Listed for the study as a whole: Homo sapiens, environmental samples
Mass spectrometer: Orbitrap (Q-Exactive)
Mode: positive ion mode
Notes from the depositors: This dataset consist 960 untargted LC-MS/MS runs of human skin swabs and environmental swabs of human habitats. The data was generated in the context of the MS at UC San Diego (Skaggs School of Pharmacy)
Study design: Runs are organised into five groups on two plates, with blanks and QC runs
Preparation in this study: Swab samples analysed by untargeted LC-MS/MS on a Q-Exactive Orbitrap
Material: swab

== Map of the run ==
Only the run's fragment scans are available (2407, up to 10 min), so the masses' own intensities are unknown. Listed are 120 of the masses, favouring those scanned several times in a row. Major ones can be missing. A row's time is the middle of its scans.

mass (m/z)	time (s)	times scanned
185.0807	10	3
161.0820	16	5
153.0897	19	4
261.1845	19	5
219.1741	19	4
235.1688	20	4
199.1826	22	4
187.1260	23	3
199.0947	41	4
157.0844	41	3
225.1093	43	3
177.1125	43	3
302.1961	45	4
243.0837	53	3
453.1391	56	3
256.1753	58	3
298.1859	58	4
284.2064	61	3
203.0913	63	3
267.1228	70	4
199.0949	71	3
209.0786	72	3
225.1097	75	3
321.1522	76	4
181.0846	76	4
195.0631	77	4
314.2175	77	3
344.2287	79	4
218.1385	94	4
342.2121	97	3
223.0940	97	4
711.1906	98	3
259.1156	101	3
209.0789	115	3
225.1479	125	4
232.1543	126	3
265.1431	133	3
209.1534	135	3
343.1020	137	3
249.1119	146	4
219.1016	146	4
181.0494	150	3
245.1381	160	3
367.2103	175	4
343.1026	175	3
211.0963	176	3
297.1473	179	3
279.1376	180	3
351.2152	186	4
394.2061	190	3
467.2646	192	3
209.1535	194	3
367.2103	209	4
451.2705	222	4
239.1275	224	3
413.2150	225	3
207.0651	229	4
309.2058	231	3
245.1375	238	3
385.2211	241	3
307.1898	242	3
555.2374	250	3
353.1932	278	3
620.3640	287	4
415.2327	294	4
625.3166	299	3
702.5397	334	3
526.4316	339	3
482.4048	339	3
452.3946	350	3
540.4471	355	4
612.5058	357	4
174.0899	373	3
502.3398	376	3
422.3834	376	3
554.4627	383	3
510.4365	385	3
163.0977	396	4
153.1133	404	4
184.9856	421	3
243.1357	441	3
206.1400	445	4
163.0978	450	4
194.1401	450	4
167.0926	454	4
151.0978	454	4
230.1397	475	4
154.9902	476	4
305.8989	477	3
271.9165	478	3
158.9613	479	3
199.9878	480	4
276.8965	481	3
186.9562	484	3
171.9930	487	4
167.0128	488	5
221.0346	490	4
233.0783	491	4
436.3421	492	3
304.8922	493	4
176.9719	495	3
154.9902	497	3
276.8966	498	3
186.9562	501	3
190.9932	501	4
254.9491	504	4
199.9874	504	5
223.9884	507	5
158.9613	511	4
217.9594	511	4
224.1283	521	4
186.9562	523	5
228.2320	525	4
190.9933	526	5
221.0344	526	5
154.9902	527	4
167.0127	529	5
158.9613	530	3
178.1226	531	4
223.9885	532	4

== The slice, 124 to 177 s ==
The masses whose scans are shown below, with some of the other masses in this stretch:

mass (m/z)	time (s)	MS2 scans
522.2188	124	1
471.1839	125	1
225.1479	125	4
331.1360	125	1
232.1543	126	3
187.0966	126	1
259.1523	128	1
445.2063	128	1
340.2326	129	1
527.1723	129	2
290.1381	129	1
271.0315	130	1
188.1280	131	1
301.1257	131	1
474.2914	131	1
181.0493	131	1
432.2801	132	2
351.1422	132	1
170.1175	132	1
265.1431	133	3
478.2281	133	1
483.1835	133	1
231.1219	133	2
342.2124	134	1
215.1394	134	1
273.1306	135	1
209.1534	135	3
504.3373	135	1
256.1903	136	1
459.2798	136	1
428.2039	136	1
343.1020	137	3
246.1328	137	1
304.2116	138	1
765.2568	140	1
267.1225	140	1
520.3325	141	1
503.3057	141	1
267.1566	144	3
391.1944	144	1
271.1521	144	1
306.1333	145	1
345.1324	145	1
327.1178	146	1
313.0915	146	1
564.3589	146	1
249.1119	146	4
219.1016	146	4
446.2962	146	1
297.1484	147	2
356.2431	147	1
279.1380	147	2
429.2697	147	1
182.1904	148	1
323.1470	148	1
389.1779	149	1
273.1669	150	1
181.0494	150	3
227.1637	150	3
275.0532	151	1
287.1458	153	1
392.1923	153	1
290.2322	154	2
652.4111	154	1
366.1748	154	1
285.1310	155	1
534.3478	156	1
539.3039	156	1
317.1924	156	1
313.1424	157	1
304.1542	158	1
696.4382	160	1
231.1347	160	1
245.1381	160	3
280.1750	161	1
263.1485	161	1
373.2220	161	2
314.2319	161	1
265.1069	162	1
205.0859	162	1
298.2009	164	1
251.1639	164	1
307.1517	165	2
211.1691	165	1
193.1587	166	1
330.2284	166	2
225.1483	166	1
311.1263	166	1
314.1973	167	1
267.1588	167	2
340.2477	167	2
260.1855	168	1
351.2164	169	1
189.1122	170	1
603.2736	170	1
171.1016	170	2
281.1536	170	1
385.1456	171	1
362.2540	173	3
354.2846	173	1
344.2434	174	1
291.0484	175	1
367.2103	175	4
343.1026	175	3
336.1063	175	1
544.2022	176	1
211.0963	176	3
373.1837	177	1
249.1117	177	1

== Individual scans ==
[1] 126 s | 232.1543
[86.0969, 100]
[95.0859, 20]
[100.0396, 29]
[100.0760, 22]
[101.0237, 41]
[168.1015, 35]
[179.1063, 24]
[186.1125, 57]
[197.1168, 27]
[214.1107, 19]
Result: Composition C11H22NO4+; not identified further. Confidence 0.99.
Peak assignments: 86.0969 C5H12N+ (C6H10O4 lost); 95.0859 C7H11+ (C4H11NO4 lost); 100.0396 C4H6NO2+ (C7H16O2 lost); 100.0760 C5H10NO+ (C6H12O3 lost); 101.0237 C4H5O3+ (C7H17NO lost); 168.1015 C9H14NO2+; 179.1063 C11H15O2+ (2 H2O + NH3 lost); 186.1125 C9H16NO3+ (C2H6O lost); 197.1168 C11H17O3+ (H2O + NH3 lost)

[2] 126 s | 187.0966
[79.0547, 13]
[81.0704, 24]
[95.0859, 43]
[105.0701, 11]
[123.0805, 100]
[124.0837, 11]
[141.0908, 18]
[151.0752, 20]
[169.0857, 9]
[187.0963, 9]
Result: Composition C9H15O4+; not identified further. Confidence 1.00.
Peak assignments: 79.0547 C6H7+ (C3H8O4 lost); 81.0704 C6H9+ (C3H6O4 lost); 95.0859 C7H11+ (C2H4O4 lost); 105.0701 C8H9+; 141.0908 C8H13O2+ (CH2O2 lost); 151.0752 C9H11O2+ (2 H2O lost); 169.0857 C9H13O3+ (H2O lost); 187.0963 C9H15O4+ (precursor)

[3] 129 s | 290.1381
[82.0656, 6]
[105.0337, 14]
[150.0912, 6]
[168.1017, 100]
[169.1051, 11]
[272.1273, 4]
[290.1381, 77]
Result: Level 2: Benzoylecgonine | C16H19NO4 | [M+H]+ | CN1C2CCC1C(C(=O)O)C(OC(=O)c1ccccc1)C2. (Benzenoids / Benzene and substituted derivatives).
Peak assignments: 82.0656 C5H8N+; 105.0337 C7H5O+ benzoyl; 150.0912 C9H12NO+ (C7H8O3 lost); 168.1017 C9H14NO2+ from *C1CC2CCC(C1C(=O)O)N2C; 272.1273 C16H18NO3+ (H2O lost); 290.1381 C16H20NO4+ (precursor)

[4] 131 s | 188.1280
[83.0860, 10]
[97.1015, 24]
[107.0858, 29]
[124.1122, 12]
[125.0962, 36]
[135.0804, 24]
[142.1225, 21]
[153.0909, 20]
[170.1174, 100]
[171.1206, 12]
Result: [M+H]+ of C9H17NO3; best candidate, uncertain: 9-amino-9-oxononanoic acid, NC(=O)CCCCCCCC(=O)O. Confidence 0.53. Class: Fatty Acyls.
Ranked candidates for C9H17NO3 [M+H]+: 9-amino-9-oxononanoic acid, NC(=O)CCCCCCCC(=O)O, p=53%; 8-amino-7-oxononanoic acid, CC(N)C(=O)CCCCCC(=O)O, p=7%; 8-amino-2-methyl-8-oxooctanoic acid, CC(CCCCCC(N)=O)C(=O)O, p=5%; none of these, p=35%
Peak assignments: 83.0860 C6H11+ (C3H7NO3 lost); 97.1015 C7H13+ (C2H5NO3 lost); 107.0858 C8H11+; 124.1122 C8H14N+ (CH2O2 + H2O lost); 135.0804 C9H11O+ (2 H2O + NH3 lost); 142.1225 C8H16NO+ (CH2O2 lost); 153.0909 C9H13O2+ (H2O + NH3 lost); 170.1174 C9H16NO2+ (H2O lost)

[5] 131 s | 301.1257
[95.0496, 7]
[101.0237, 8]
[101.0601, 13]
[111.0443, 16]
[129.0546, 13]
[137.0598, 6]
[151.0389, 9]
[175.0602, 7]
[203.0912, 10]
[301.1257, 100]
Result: Fragments with one fitting formula: 129.0546 C6H9O3+, 111.0443 C6H7O2+, 101.0601 C5H9O2+, 101.0237 C4H5O3+, 95.0496 C6H7O+. No confident formula. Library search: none.

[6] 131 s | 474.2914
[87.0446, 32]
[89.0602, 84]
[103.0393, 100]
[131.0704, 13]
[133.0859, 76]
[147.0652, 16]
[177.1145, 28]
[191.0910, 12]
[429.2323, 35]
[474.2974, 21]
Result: Composition C20H44NO11+; not identified further. Confidence 0.99.
Peak assignments: 87.0446 C4H7O2+; 89.0602 C4H9O2+; 103.0393 C4H7O3+; 131.0704 C6H11O3+; 133.0859 C6H13O3+; 147.0652 C6H11O4+; 177.1145 C11H15NO+•; 191.0910 C8H15O5+; 429.2323 C18H37O11+ (C2H7N lost)

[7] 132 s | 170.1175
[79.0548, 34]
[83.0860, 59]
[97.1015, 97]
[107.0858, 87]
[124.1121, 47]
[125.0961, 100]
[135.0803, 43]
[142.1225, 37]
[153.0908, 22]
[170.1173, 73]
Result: Appears at about the same time as scan 4, and the two masses fit one molecule, C9H17NO3, as [M+H]+ there and [M+H-H2O]+ here. So this ion is probably C9H16NO2+.
Peak assignments: 79.0548 C6H7+ (C3H9NO2 lost); 83.0860 C6H11+ (C3H5NO2 lost); 97.1015 C7H13+ (C2H3NO2 lost); 107.0858 C8H11+ (CH5NO2 lost); 124.1121 C8H14N+ (CH2O2 lost); 135.0803 C9H11O+ (H2O + NH3 lost); 142.1225 C8H16NO+ (CO lost); 153.0908 C9H13O2+ (NH3 lost); 170.1173 C9H16NO2+ (precursor)

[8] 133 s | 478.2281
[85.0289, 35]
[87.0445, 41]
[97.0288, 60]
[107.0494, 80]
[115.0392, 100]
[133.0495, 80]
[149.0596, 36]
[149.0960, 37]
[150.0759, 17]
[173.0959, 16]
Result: C21H32O11, [M+NH4]+, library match (level 2). SMILES CC(CCc1ccc(O)cc1)OC1OC(COC2OCC(O)(CO)C2O)C(O)C(O)C1O A positional isomer or stereoisomer could give the same spectrum. Class: Lipids and lipid-like molecules > Fatty Acyls.
Peak assignments: 85.0289 C4H5O2+; 87.0445 C4H7O2+; 97.0288 C5H5O2+; 107.0494 C7H7O+; 115.0392 C5H7O3+; 133.0495 C5H9O4+; 149.0596 C9H9O2+; 149.0960 C10H13O+; 150.0759 C5H12NO4+; 173.0959 C12H13O+

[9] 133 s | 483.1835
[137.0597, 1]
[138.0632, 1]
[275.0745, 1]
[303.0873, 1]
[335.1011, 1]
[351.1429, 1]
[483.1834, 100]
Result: Appears at about the same time as scan 8, and together they fit one molecule, C21H32O11, as [M+NH4]+ there and [M+Na]+ here. So this ion is probably C21H32NaO11+.
Peak assignments: 137.0597 C8H9O2+; 275.0745 C9H16NaO8+; 483.1834 C21H32NaO11+ (precursor)

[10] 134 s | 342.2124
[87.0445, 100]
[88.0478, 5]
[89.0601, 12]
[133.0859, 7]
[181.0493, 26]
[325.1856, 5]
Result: Ion C14H32NO8+, likely [M+NH4]+ of C14H28O8; structure open. Confidence 0.98.
Ranked candidates for C14H28O8 [M+NH4]+: formylmethyl hexaethylene glycol, O=CCOCCOCCOCCOCCOCCOCCO, p=16%; none of these, p=84%
Peak assignments: 87.0445 C4H7O2+; 89.0601 C4H9O2+; 133.0859 C6H13O3+; 181.0493 C9H9O4+; 325.1856 C14H29O8+ (NH3 lost)

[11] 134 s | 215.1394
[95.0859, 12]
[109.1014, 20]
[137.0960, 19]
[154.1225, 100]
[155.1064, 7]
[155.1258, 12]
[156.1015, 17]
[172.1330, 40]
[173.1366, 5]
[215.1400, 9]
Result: Ion C10H19N2O3+, likely [M+H]+ of C10H18N2O3; structure open. Confidence 0.94.
Ranked candidates for C10H18N2O3 [M+H]+: Dethiobiotin, CC1NC(=O)NC1CCCCCC(=O)O, p=39%; 2-[1-[(carbamoylamino)methyl]cyclohexyl]acetic acid, NC(=O)NCC1(CC(=O)O)CCCCC1, p=4%; none of these, p=57%
Peak assignments: 95.0859 C7H11+ (C3H8N2O3 lost); 109.1014 C8H13+ (C2H6N2O3 lost); 137.0960 C9H13O+ (CH6N2O2 lost); 154.1225 C9H16NO+ (CH3NO2 lost); 155.1064 C9H15O2+ (CH4N2O lost); 156.1015 C8H14NO2+ (C2H5NO lost); 172.1330 C9H18NO2+ (HNCO lost); 215.1400 C10H19N2O3+ (precursor)

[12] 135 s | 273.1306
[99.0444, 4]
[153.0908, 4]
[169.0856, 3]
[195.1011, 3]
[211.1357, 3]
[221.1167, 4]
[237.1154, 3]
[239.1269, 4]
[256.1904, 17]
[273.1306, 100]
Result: No confident formula. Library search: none.

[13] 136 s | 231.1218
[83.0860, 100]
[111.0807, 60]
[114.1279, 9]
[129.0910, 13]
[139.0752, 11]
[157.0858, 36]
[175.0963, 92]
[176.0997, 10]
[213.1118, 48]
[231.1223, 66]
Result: Composition C11H19O5+; not identified further. Confidence 0.99.
Peak assignments: 83.0860 C6H11+ (C5H8O5 lost); 111.0807 C7H11O+ (C4H8O4 lost); 129.0910 C7H13O2+ (C4H6O3 lost); 139.0752 C8H11O2+ (C3H8O3 lost); 157.0858 C8H13O3+ (C3H6O2 lost); 175.0963 C8H15O4+ (C3H4O lost); 213.1118 C11H17O4+ (H2O lost); 231.1223 C11H19O5+ (precursor)

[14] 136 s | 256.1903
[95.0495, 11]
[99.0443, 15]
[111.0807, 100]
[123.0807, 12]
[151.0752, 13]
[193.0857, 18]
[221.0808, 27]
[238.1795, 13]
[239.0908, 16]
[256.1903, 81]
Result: Ion C14H26NO3+, likely [M+NH4]+ of C14H22O3; structure open. Confidence 0.84.
Peak assignments: 95.0495 C6H7O+ (C8H19NO2 lost); 99.0443 C5H7O2+ (C9H19NO lost); 111.0807 C7H11O+ (C7H15NO2 lost); 238.1795 C14H24NO2+ (H2O lost); 256.1903 C14H26NO3+ (precursor)

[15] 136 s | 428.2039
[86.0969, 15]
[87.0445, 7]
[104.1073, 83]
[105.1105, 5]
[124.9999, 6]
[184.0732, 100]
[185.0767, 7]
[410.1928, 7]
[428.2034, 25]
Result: Lipid LPC 9:1;O2 (C17H34NO9P, [M+H]+); chains and positions are not fixed. Confidence 0.91.
Peak assignments: 86.0969 C5H12N+; 87.0445 C4H7O2+; 104.1073 C5H14NO+; 124.9999 C2H6O4P+; 184.0732 C5H15NO4P+; 410.1928 C17H33NO8P+ (H2O lost); 428.2034 C17H35NO9P+ (precursor)

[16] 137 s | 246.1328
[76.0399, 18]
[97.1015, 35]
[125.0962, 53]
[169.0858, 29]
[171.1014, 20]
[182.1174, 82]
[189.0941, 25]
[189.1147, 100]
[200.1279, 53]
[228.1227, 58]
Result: Ion C11H20NO5+, likely [M+H]+ of C11H19NO5; structure open. Confidence 0.98. Class: Carboxylic acids and derivatives.
Ranked candidates for C11H19NO5 [M+H]+: 9-(carboxymethylamino)-9-oxononanoic acid, O=C(O)CCCCCCCC(=O)NCC(=O)O (in silico), p=22%; none of these, p=78%
Peak assignments: 76.0399 C2H6NO2+ (C9H14O3 lost); 97.1015 C7H13+ (C4H7NO5 lost); 169.0858 C9H13O3+ (C2H7NO2 lost); 171.1014 C9H15O3+ (C2H5NO2 lost); 182.1174 C10H16NO2+ (CH2O2 + H2O lost); 200.1279 C10H18NO3+ (CH2O2 lost); 228.1227 C11H18NO4+ (H2O lost)

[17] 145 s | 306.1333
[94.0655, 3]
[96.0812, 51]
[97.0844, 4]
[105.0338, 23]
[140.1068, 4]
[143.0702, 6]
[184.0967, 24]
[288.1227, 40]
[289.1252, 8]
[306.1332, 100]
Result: Ion C16H20NO5+, likely [M+H]+ of C16H19NO5; structure open. Confidence 0.90.
Ranked candidates for C16H19NO5 [M+H]+: CN1C2CCC1C(OC(=O)c1ccccc1)(C(=O)O)C(O)C2, p=26%; CN1C2CCC1(OC(=O)c1ccccc1)C(C(=O)O)C(O)C2, p=6%; CN1C2CCC1C(C(=O)O)(C(=O)c1ccccc1)C(O)(O)C2, p=5%; CN1C2CCC1C(O)(C(=O)O)C(OC(=O)c1ccccc1)C2 (in silico), p=3%; none of these, p=60%
Peak assignments: 94.0655 C6H8N+; 96.0812 C6H10N+; 105.0338 C7H5O+; 140.1068 C8H14NO+ (C8H6O4 lost); 143.0702 C7H11O3+ (C9H9NO2 lost); 184.0967 C9H14NO3+ (C7H6O2 lost); 288.1227 C16H18NO4+ (H2O lost); 306.1332 C16H20NO5+ (precursor)

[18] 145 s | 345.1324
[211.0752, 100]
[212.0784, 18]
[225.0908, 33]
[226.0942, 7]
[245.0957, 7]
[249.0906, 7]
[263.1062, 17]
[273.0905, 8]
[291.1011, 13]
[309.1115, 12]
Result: Ion C19H21O6+, likely [M+H]+ of C19H20O6; structure open. Confidence 0.98.
Ranked candidates for C19H20O6 [M+H]+: carpinontriol B, O=C1CCc2ccc(O)c(c2)-c2cc(ccc2O)CC(O)C(O)C1O, p=13%; Carpinontriol A, O=C1CC(O)C(O)Cc2ccc(O)c(c2)-c2cc(ccc2O)CC1O, p=11%; O=C1CC(O)Cc2ccc(O)c(c2)-c2cc(ccc2O)CC(O)C1O, p=4%; none of these, p=72%
Peak assignments: 211.0752 C14H11O2+ (C5H10O4 lost); 225.0908 C15H13O2+ (C4H8O4 lost); 245.0957 C18H13O+; 249.0906 C17H13O2+; 263.1062 C18H15O2+; 273.0905 C19H13O2+; 291.1011 C19H15O3+ (3 H2O lost); 309.1115 C19H17O4+ (2 H2O lost)

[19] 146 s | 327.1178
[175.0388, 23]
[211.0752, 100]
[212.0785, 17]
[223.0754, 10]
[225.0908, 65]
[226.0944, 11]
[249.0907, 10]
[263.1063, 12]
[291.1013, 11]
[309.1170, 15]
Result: No confident formula. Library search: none.

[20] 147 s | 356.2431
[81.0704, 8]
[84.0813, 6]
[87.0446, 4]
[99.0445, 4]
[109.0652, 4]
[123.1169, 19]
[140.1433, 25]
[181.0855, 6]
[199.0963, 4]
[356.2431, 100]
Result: Best ion formula, uncertain: C19H34NO5+. Confidence 0.73.
Peak assignments: 81.0704 C6H9+; 84.0813 C5H10N+; 87.0446 C4H7O2+; 99.0445 C5H7O2+; 109.0652 C7H9O+; 123.1169 C9H15+; 140.1433 C9H18N+; 181.0855 C10H13O3+ (C9H21NO2 lost); 199.0963 C10H15O4+ (C9H19NO lost); 356.2431 C19H34NO5+ (precursor)

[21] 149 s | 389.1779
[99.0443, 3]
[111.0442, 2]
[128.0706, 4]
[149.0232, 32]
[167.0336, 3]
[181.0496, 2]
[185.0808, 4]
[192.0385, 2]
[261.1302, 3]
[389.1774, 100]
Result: Best ion formula, uncertain: C16H30NaO9+. Another ion of the same compound would help confirm this. Confidence 0.60.
Peak assignments: 99.0443 C5H7O2+; 111.0442 C6H7O2+; 149.0232 C8H5O3+; 167.0336 C8H7O4+; 181.0496 C9H9O4+; 185.0808 C9H13O4+; 261.1302 C10H22NaO6+ (C6H8O3 lost); 389.1774 C16H30NaO9+ (precursor)

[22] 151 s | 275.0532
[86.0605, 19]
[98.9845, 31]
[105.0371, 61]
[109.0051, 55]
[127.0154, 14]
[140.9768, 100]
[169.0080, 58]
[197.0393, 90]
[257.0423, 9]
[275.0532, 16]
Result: Ion C8H20O4PS2+, likely [M+H]+ of C8H19O4PS2; structure open. Confidence 0.85.
Ranked candidates for C8H19O4PS2 [M+H]+: 1-diethoxyphosphorylsulfanyl-2-ethylsulfinylethane, CCOP(=O)(OCC)SCCS(=O)CC, p=38%; CCOP(=S)(OCC)OCCS(=O)CC, p=20%; CCOP(=O)(OCC)SCCSCCO (in silico), p=4%; none of these, p=38%
Peak assignments: 98.9845 H4O4P+ (C8H16S2 lost); 105.0371 C4H9OS+ (C4H11O3PS lost); 109.0051 C2H6O3P+ (C6H14OS2 lost); 127.0154 C2H8O4P+ (C6H12S2 lost); 140.9768 C2H6O3PS+ (C6H14OS lost); 169.0080 C4H10O3PS+ (C4H10OS lost); 197.0393 C6H14O3PS+ (C2H6OS lost); 257.0423 C8H18O3PS2+ (H2O lost); 275.0532 C8H20O4PS2+ (precursor)

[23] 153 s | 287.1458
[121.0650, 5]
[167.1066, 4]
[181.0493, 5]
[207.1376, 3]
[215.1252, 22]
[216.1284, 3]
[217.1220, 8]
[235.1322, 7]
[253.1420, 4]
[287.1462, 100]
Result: Ion C12H24NaO6+, likely [M+Na]+ of C12H24O6; structure open. Confidence 0.94.
Ranked candidates for C12H24O6 [M+Na]+: 3-[2-[2-(2-propoxyethoxy)ethoxy]ethoxy]propanoic acid, CCCOCCOCCOCCOCCC(=O)O, p=14%; none of these, p=86%
Peak assignments: 121.0650 C8H9O+; 167.1066 C10H15O2+; 215.1252 C9H20NaO4+ (C3H4O2 lost); 287.1462 C12H24NaO6+ (precursor)

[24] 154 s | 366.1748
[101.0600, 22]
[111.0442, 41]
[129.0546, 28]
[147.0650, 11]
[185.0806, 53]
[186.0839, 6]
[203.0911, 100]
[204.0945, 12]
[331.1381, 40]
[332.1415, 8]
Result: Ion C15H28NO9+, likely [M+NH4]+ of C15H24O9; structure open. Confidence 1.00.
Ranked candidates for C15H24O9 [M+NH4]+: O=C(O)CCCCC(=O)OCC(CO)OC(=O)CCCCC(=O)O, p=30%; O=C(O)CCCCC(=O)OCC(O)COC(=O)CCCCC(=O)O (in silico), p=10%; none of these, p=60%
Peak assignments: 101.0600 C5H9O2+; 111.0442 C6H7O2+; 129.0546 C6H9O3+; 147.0650 C6H11O4+; 185.0806 C9H13O4+ (C6H15NO5 lost); 203.0911 C9H15O5+ (C6H13NO4 lost); 331.1381 C15H23O8+ (H2O + NH3 lost)

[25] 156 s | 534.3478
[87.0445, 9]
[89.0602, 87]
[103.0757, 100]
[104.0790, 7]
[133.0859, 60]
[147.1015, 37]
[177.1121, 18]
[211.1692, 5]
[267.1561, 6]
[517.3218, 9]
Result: Ion C23H52NO12+, likely [M+NH4]+ of C23H48O12; structure open. Confidence 1.00. Class: Organooxygen compounds.
Ranked candidates for C23H48O12 [M+NH4]+: COCCOCCOCCOCCOCCOCCOCCOCCOCCOCCOCCO, p=47%; none of these, p=53%
Peak assignments: 87.0445 C4H7O2+; 89.0602 C4H9O2+; 103.0757 C5H11O2+; 133.0859 C6H13O3+; 147.1015 C7H15O3+; 177.1121 C8H17O4+; 211.1692 C13H23O2+; 517.3218 C23H49O12+ (NH3 lost)

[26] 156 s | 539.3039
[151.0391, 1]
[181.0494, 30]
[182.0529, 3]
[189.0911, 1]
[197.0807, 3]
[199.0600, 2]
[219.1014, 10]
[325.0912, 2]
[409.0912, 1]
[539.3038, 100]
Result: Comes out with scan 25, and together they fit one molecule, C23H48O12, as [M+NH4]+ there and [M+Na]+ here. [M+Na]+ of C23H48O12; best candidate, uncertain: COCCOCCOCCOCCOCCOCCOCCOCCOCCOCCOCCO. Confidence 0.61. Class: Organooxygen compounds. Another ion of the same compound would help confirm this.
Peak assignments: 151.0391 C8H7O3+; 181.0494 C9H9O4+; 189.0911 C12H13O2+; 197.0807 C10H13O4+; 199.0600 C9H11O5+; 219.1014 C13H15O3+; 539.3038 C23H48NaO12+ (precursor)

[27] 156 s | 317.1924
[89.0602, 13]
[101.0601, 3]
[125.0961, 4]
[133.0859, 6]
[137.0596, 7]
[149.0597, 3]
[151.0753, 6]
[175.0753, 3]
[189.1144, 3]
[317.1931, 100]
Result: Best ion formula, uncertain: C14H30NaO6+. Another ion of the same compound would help confirm this. Confidence 0.59.
Peak assignments: 89.0602 C4H9O2+; 101.0601 C5H9O2+; 133.0859 C6H13O3+ (C8H17NaO3 lost); 137.0596 C8H9O2+; 151.0753 C9H11O2+; 317.1931 C14H30NaO6+ (precursor)

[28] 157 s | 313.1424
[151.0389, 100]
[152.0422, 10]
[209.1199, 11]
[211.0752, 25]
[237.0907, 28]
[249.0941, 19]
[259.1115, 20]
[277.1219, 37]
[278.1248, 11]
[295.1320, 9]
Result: Composition C19H21O4+; not identified further. Confidence 0.98.
Peak assignments: 151.0389 C8H7O3+ (C11H14O lost); 211.0752 C14H11O2+ (C5H10O2 lost); 237.0907 C16H13O2+ (C3H8O2 lost); 259.1115 C19H15O+ (3 H2O lost); 277.1219 C19H17O2+ (2 H2O lost); 295.1320 C19H19O3+ (H2O lost)

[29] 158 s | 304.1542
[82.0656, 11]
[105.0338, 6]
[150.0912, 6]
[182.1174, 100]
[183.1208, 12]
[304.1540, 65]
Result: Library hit: Cocaine; C17H21NO4; [M+H]+; c1ccccc1C(=O)OC1CC2CCC(C1C(=O)OC)N2C. Compound class: Benzenoids / Benzene and substituted derivatives.
Peak assignments: 82.0656 C5H8N+; 105.0338 C7H5O+ benzoyl; 150.0912 C9H12NO+ (C8H10O3 lost); 182.1174 C10H16NO2+ from *C1CC2CCC(C1C(=O)OC)N2C; 304.1540 C17H22NO4+ (precursor)

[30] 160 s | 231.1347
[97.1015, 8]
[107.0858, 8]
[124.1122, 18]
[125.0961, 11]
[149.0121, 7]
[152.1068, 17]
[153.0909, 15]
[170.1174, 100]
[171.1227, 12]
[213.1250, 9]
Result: Ion C10H19N2O4+, likely [M+H]+ of C10H18N2O4; structure open. Confidence 0.95. Class: Fatty Acyls.
Ranked candidates for C10H18N2O4 [M+H]+: NC(=O)NC(=O)CCCCCCCC(=O)O (in silico), p=22%; none of these, p=78%
Peak assignments: 97.1015 C7H13+ (C3H6N2O4 lost); 107.0858 C8H11+ (C2H8N2O4 lost); 124.1122 C8H14N+ (C2H5NO4 lost); 152.1068 C9H14NO+ (CH5NO3 lost); 153.0909 C9H13O2+ (CH6N2O2 lost); 170.1174 C9H16NO2+ (CH3NO2 lost)

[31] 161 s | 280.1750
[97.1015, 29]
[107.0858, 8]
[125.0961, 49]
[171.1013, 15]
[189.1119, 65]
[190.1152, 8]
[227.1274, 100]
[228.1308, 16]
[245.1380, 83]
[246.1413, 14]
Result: Ion C12H26NO6+, likely [M+NH4]+ of C12H22O6; structure open. Confidence 1.00.
Peak assignments: 97.1015 C7H13+ (C5H13NO6 lost); 107.0858 C8H11+; 171.1013 C9H15O3+; 189.1119 C9H17O4+ (C3H9NO2 lost); 227.1274 C12H19O4+ (2 H2O + NH3 lost); 245.1380 C12H21O5+ (H2O + NH3 lost)

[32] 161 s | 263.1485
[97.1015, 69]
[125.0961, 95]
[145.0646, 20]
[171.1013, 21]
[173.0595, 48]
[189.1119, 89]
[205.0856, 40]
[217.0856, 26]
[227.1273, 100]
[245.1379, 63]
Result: Appears at about the same time as scan 31, and together they fit one molecule, C12H22O6, as [M+NH4]+ there and [M+H]+ here. Probably MG 9:1;O2, C12H22O6, as [M+H]+. Confidence 0.75.
Peak assignments: 97.1015 C7H13+ (C5H10O6 lost); 145.0646 C10H9O+; 171.1013 C9H15O3+ (C3H8O3 lost); 189.1119 C9H17O4+ (C3H6O2 lost); 227.1273 C12H19O4+ (2 H2O lost); 245.1379 C12H21O5+ (H2O lost)

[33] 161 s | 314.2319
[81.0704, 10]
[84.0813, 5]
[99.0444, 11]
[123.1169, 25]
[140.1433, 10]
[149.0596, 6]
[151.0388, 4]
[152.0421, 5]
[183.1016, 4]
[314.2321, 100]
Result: Best ion formula, uncertain: C17H32NO4+. Confidence 0.82.
Peak assignments: 81.0704 C6H9+; 84.0813 C5H10N+; 99.0444 C5H7O2+; 123.1169 C9H15+ (C8H17NO4 lost); 140.1433 C9H18N+ (C8H14O4 lost); 149.0596 C9H9O2+; 151.0388 C8H7O3+; 183.1016 C10H15O3+ (C7H17NO lost); 314.2321 C17H32NO4+ (precursor)

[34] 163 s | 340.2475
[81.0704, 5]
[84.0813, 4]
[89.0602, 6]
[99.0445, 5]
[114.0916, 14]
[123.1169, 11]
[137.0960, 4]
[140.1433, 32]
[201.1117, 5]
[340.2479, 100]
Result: Composition C19H34NO4+; not identified further. Confidence 0.99.
Peak assignments: 81.0704 C6H9+; 84.0813 C5H10N+; 99.0445 C5H7O2+; 114.0916 C6H12NO+; 123.1169 C9H15+; 137.0960 C9H13O+; 140.1433 C9H18N+; 201.1117 C10H17O4+ (C9H17N lost); 340.2479 C19H34NO4+ (precursor)

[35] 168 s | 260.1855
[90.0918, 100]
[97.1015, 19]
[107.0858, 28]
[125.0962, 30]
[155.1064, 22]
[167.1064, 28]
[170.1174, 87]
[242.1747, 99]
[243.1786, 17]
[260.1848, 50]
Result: Composition C13H26NO4+; not identified further. Confidence 1.00.
Peak assignments: 90.0918 C4H12NO+ (C9H14O3 lost); 97.1015 C7H13+ (C6H13NO4 lost); 107.0858 C8H11+; 155.1064 C9H15O2+ (C4H11NO2 lost); 167.1064 C10H15O2+; 170.1174 C9H16NO2+ (C4H10O2 lost); 242.1747 C13H24NO3+ (H2O lost); 260.1848 C13H26NO4+ (precursor)

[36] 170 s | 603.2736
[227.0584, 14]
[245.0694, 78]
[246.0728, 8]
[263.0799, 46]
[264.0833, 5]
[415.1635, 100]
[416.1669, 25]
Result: Tentative formulas, best first: C31H43N2O8S+ 0.16. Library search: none.

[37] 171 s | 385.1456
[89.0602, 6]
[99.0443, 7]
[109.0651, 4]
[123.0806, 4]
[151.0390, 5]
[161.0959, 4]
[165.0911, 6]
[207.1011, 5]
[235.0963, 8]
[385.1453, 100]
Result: Ion C16H26NaO9+, likely [M+Na]+ of C16H26O9; structure open. This scan alone may not settle the call. Confidence 0.78.
Peak assignments: 89.0602 C4H9O2+; 99.0443 C5H7O2+; 109.0651 C7H9O+; 151.0390 C8H7O3+; 161.0959 C11H13O+; 165.0911 C10H13O2+; 207.1011 C12H15O3+; 235.0963 C13H15O4+; 385.1453 C16H26NaO9+ (precursor)

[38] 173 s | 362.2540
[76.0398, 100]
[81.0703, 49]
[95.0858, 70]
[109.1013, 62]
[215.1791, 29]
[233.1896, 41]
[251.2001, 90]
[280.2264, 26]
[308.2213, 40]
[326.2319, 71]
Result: Ion C18H36NO6+, likely [M+H]+ of C18H35NO6; structure open. Confidence 0.99. Class: Carboxylic acids and derivatives.
Ranked candidates for C18H35NO6 [M+H]+: O=C(O)CNC(=O)CCCCCCCC(O)C(O)CCCCCCO (in silico), p=16%; none of these, p=84%
Peak assignments: 76.0398 C2H6NO2+; 81.0703 C6H9+; 95.0858 C7H11+; 109.1013 C8H13+; 215.1791 C16H23+; 233.1896 C16H25O+; 251.2001 C16H27O2+; 280.2264 C17H30NO2+; 308.2213 C18H30NO3+ (3 H2O lost); 326.2319 C18H32NO4+ (2 H2O lost)

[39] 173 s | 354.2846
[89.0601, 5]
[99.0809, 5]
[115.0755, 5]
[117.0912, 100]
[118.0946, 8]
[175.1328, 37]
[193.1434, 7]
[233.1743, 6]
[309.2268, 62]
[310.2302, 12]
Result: Ion C17H40NO6+, likely [M+NH4]+ of C17H36O6; structure open. Confidence 0.93.
Ranked candidates for C17H36O6 [M+NH4]+: CCOCC(C)OCC(C)OCC(C)OCC(C)OCC(C)O, p=17%; CCOC(C)COC(C)COC(C)COC(C)COC(C)CO, p=5%; none of these, p=78%
Peak assignments: 89.0601 C4H9O2+; 99.0809 C6H11O+; 115.0755 C6H11O2+; 117.0912 C6H13O2+; 175.1328 C9H19O3+; 193.1434 C9H21O4+ (C8H19NO2 lost); 309.2268 C15H33O6+ (C2H7N lost)

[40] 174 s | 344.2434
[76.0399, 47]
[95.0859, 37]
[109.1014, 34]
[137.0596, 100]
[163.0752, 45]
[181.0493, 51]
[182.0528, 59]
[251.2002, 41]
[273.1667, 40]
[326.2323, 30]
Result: Ion C18H34NO5+, likely [M+H]+ of C18H33NO5; structure open. Confidence 0.94. Class: Carboxylic acids and derivatives.
Ranked candidates for C18H33NO5 [M+H]+: O=C(O)CNC(=O)CCCCCCCCC(=O)CCCCCCO (in silico), p=13%; none of these, p=87%
Peak assignments: 76.0399 C2H6NO2+; 95.0859 C7H11+; 109.1014 C8H13+; 137.0596 C8H9O2+; 163.0752 C10H11O2+; 181.0493 C9H9O4+; 251.2002 C16H27O2+ (C2H7NO3 lost); 326.2323 C18H32NO4+ (H2O lost)

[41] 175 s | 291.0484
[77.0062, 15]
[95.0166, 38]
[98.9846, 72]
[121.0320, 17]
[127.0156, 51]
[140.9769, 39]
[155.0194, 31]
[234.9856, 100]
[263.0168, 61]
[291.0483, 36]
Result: Ion C8H20O5PS2+, likely [M+H]+ of C8H19O5PS2; structure open. Confidence 0.82. Class: Organic sulfonic acids and derivatives.
Ranked candidates for C8H19O5PS2 [M+H]+: 1-diethoxyphosphorylsulfanyl-2-ethylsulfonylethane, CCOP(=O)(OCC)SCCS(=O)(=O)CC, p=38%; CCOP(=S)(OCC)OCCS(=O)(=O)CC, p=10%; none of these, p=52%
Peak assignments: 77.0062 C2H5OS+; 95.0166 C2H7O2S+ (C6H13O3PS lost); 98.9846 H4O4P+ (C8H16OS2 lost); 121.0320 C4H9O2S+ (C4H11O3PS lost); 127.0156 C2H8O4P+ (C6H12OS2 lost); 140.9769 C2H6O3PS+ (C6H14O2S lost); 155.0194 C4H11O2S2+ (C4H9O3P lost); 234.9856 C4H12O5PS2+ (C4H8 lost); 263.0168 C6H16O5PS2+ (C2H4 lost); 291.0483 C8H20O5PS2+ (precursor)

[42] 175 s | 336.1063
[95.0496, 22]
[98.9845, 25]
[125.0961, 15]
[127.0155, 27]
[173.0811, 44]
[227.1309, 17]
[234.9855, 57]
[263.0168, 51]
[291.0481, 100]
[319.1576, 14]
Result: Precursor loses C2H7N to 291.0481. Fragments with one fitting formula: 173.0811 C8H13O4+, 95.0496 C6H7O+. No confident formula. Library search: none.

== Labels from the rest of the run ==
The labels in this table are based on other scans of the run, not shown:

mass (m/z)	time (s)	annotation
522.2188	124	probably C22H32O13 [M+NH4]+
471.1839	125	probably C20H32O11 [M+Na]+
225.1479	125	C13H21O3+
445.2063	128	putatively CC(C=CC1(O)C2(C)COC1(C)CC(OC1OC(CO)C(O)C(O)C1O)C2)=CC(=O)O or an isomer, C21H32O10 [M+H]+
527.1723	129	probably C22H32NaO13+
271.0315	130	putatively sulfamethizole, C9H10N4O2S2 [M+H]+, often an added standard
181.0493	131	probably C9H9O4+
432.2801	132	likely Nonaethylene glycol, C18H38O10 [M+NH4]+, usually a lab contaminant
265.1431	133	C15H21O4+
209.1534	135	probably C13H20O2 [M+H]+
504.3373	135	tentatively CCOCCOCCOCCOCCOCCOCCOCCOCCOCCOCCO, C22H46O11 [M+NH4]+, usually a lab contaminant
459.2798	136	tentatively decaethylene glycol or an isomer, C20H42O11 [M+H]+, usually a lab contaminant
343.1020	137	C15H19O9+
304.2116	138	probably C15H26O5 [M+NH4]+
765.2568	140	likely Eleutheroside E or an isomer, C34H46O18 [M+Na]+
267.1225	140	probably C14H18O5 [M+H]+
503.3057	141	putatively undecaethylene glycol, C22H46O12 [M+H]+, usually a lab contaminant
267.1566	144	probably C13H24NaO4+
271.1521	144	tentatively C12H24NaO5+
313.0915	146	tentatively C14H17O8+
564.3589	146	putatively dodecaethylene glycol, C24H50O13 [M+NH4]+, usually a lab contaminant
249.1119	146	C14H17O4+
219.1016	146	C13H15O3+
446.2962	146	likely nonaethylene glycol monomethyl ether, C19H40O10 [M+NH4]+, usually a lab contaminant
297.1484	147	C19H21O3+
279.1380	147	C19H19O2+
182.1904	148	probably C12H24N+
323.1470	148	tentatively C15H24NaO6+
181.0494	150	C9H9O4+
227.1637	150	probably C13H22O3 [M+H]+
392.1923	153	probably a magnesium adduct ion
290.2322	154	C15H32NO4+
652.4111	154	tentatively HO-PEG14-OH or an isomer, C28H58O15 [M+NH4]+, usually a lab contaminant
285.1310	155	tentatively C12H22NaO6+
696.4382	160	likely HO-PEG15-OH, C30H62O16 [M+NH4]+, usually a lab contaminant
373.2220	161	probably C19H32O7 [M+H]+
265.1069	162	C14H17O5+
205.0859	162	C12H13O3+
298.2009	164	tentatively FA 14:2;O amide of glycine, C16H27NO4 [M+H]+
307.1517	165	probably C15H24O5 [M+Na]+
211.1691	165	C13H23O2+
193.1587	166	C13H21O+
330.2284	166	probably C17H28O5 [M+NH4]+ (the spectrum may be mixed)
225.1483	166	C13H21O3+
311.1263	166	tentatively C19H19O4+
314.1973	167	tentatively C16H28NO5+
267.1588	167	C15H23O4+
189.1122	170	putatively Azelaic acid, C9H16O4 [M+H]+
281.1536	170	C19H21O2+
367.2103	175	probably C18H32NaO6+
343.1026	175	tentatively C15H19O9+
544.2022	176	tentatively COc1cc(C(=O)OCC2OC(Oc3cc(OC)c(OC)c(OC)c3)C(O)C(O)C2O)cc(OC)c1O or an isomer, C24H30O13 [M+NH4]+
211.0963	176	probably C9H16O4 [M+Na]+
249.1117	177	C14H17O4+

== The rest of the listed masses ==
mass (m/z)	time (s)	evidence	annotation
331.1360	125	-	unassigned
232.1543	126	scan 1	C11H22NO4+
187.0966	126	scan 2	C9H15O4+
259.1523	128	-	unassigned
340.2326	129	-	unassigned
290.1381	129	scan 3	putatively Benzoylecgonine, C16H19NO4 [M+H]+
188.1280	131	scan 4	tentatively 9-amino-9-oxononanoic acid, C9H17NO3 [M+H]+
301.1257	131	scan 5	unassigned
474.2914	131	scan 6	C20H44NO11+
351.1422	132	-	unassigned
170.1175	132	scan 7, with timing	probably [M+H-H2O]+ of the molecule that gives 188.1280 (tentatively 9-amino-9-oxononanoic acid)
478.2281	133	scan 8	putatively CC(CCc1ccc(O)cc1)OC1OC(COC2OCC(O)(CO)C2O)C(O)C(O)C1O or an isomer, C21H32O11 [M+NH4]+
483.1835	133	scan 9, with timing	probably [M+Na]+ of the molecule that gives 478.2281 (C21H32O11)
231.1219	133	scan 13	C11H19O5+
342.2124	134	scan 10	probably C14H28O8 [M+NH4]+
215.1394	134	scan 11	probably C10H18N2O3 [M+H]+
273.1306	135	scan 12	unassigned
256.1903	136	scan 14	probably C14H22O3 [M+NH4]+
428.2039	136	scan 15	LPC 9:1;O2, C17H34NO9P [M+H]+
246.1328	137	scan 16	probably C11H19NO5 [M+H]+
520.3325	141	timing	probably [M+NH4]+ of the molecule that gives 503.3057 (putatively undecaethylene glycol), usually a lab contaminant
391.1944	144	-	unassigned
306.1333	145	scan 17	probably C16H19NO5 [M+H]+
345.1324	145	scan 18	probably C19H20O6 [M+H]+
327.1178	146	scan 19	unassigned
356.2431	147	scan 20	tentatively C19H34NO5+
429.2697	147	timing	probably [M+H]+ of the molecule that gives 446.2962 (likely nonaethylene glycol monomethyl ether), usually a lab contaminant
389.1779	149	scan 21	tentatively C16H30NaO9+
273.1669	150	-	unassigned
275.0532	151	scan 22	probably C8H19O4PS2 [M+H]+
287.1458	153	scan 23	probably C12H24O6 [M+Na]+
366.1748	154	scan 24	probably C15H24O9 [M+NH4]+
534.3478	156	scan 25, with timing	probably [M+NH4]+ of the molecule that gives 539.3039 (tentatively COCCOCCOCCOCCOCCOCCOCCOCCOCCOCCOCCO), usually a lab contaminant
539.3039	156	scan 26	tentatively COCCOCCOCCOCCOCCOCCOCCOCCOCCOCCOCCO, C23H48O12 [M+Na]+, usually a lab contaminant
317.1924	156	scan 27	tentatively C14H30NaO6+
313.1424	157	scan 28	C19H21O4+
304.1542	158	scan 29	putatively Cocaine, C17H21NO4 [M+H]+
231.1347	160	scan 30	probably C10H18N2O4 [M+H]+
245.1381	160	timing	probably [M+H-H2O]+ of the molecule that gives 263.1485 (likely MG 9:1;O2)
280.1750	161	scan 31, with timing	probably [M+NH4]+ of the molecule that gives 263.1485 (likely MG 9:1;O2)
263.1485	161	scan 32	likely MG 9:1;O2, C12H22O6 [M+H]+
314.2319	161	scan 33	tentatively C17H32NO4+
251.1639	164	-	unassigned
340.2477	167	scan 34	C19H34NO4+
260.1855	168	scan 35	C13H26NO4+
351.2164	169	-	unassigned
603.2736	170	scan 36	unassigned
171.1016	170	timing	probably [M+H-H2O]+ of the molecule that gives 189.1122 (putatively Azelaic acid)
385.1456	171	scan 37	probably C16H26O9 [M+Na]+
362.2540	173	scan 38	probably C18H35NO6 [M+H]+
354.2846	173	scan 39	probably C17H36O6 [M+NH4]+
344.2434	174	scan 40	probably C18H33NO5 [M+H]+
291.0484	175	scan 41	probably C8H19O5PS2 [M+H]+
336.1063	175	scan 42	unassigned
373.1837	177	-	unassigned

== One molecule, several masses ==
- At 131 s, 2 masses probably come from one molecule, tentatively 9-amino-9-oxononanoic acid (C9H17NO3): 188.1280 [M+H]+ and 170.1175 [M+H-H2O]+.
- At 133 s, 2 masses probably come from one molecule, putatively CC(CCc1ccc(O)cc1)OC1OC(COC2OCC(O)(CO)C2O)C(O)C(O)C1O or an isomer (C21H32O11): 478.2281 [M+NH4]+ and 483.1835 [M+Na]+.
- At 141 s, 2 masses probably come from one molecule, putatively undecaethylene glycol (C22H46O12), usually a lab contaminant: 503.3057 [M+H]+ and 520.3325 [M+NH4]+.
- At 146 s, 2 masses probably come from one molecule, likely nonaethylene glycol monomethyl ether (C19H40O10), usually a lab contaminant: 446.2962 [M+NH4]+ and 429.2697 [M+H]+.
- At 156 s, 2 masses probably come from one molecule, tentatively COCCOCCOCCOCCOCCOCCOCCOCCOCCOCCOCCO (C23H48O12), usually a lab contaminant: 539.3039 [M+Na]+ and 534.3478 [M+NH4]+.
- At 161 s, 3 masses probably come from one molecule, likely MG 9:1;O2 (C12H22O6): 263.1485 [M+H]+, 280.1750 [M+NH4]+ and 245.1381 [M+H-H2O]+.
- At 170 s, 2 masses probably come from one molecule, putatively Azelaic acid (C9H16O4): 189.1122 [M+H]+ and 171.1016 [M+H-H2O]+.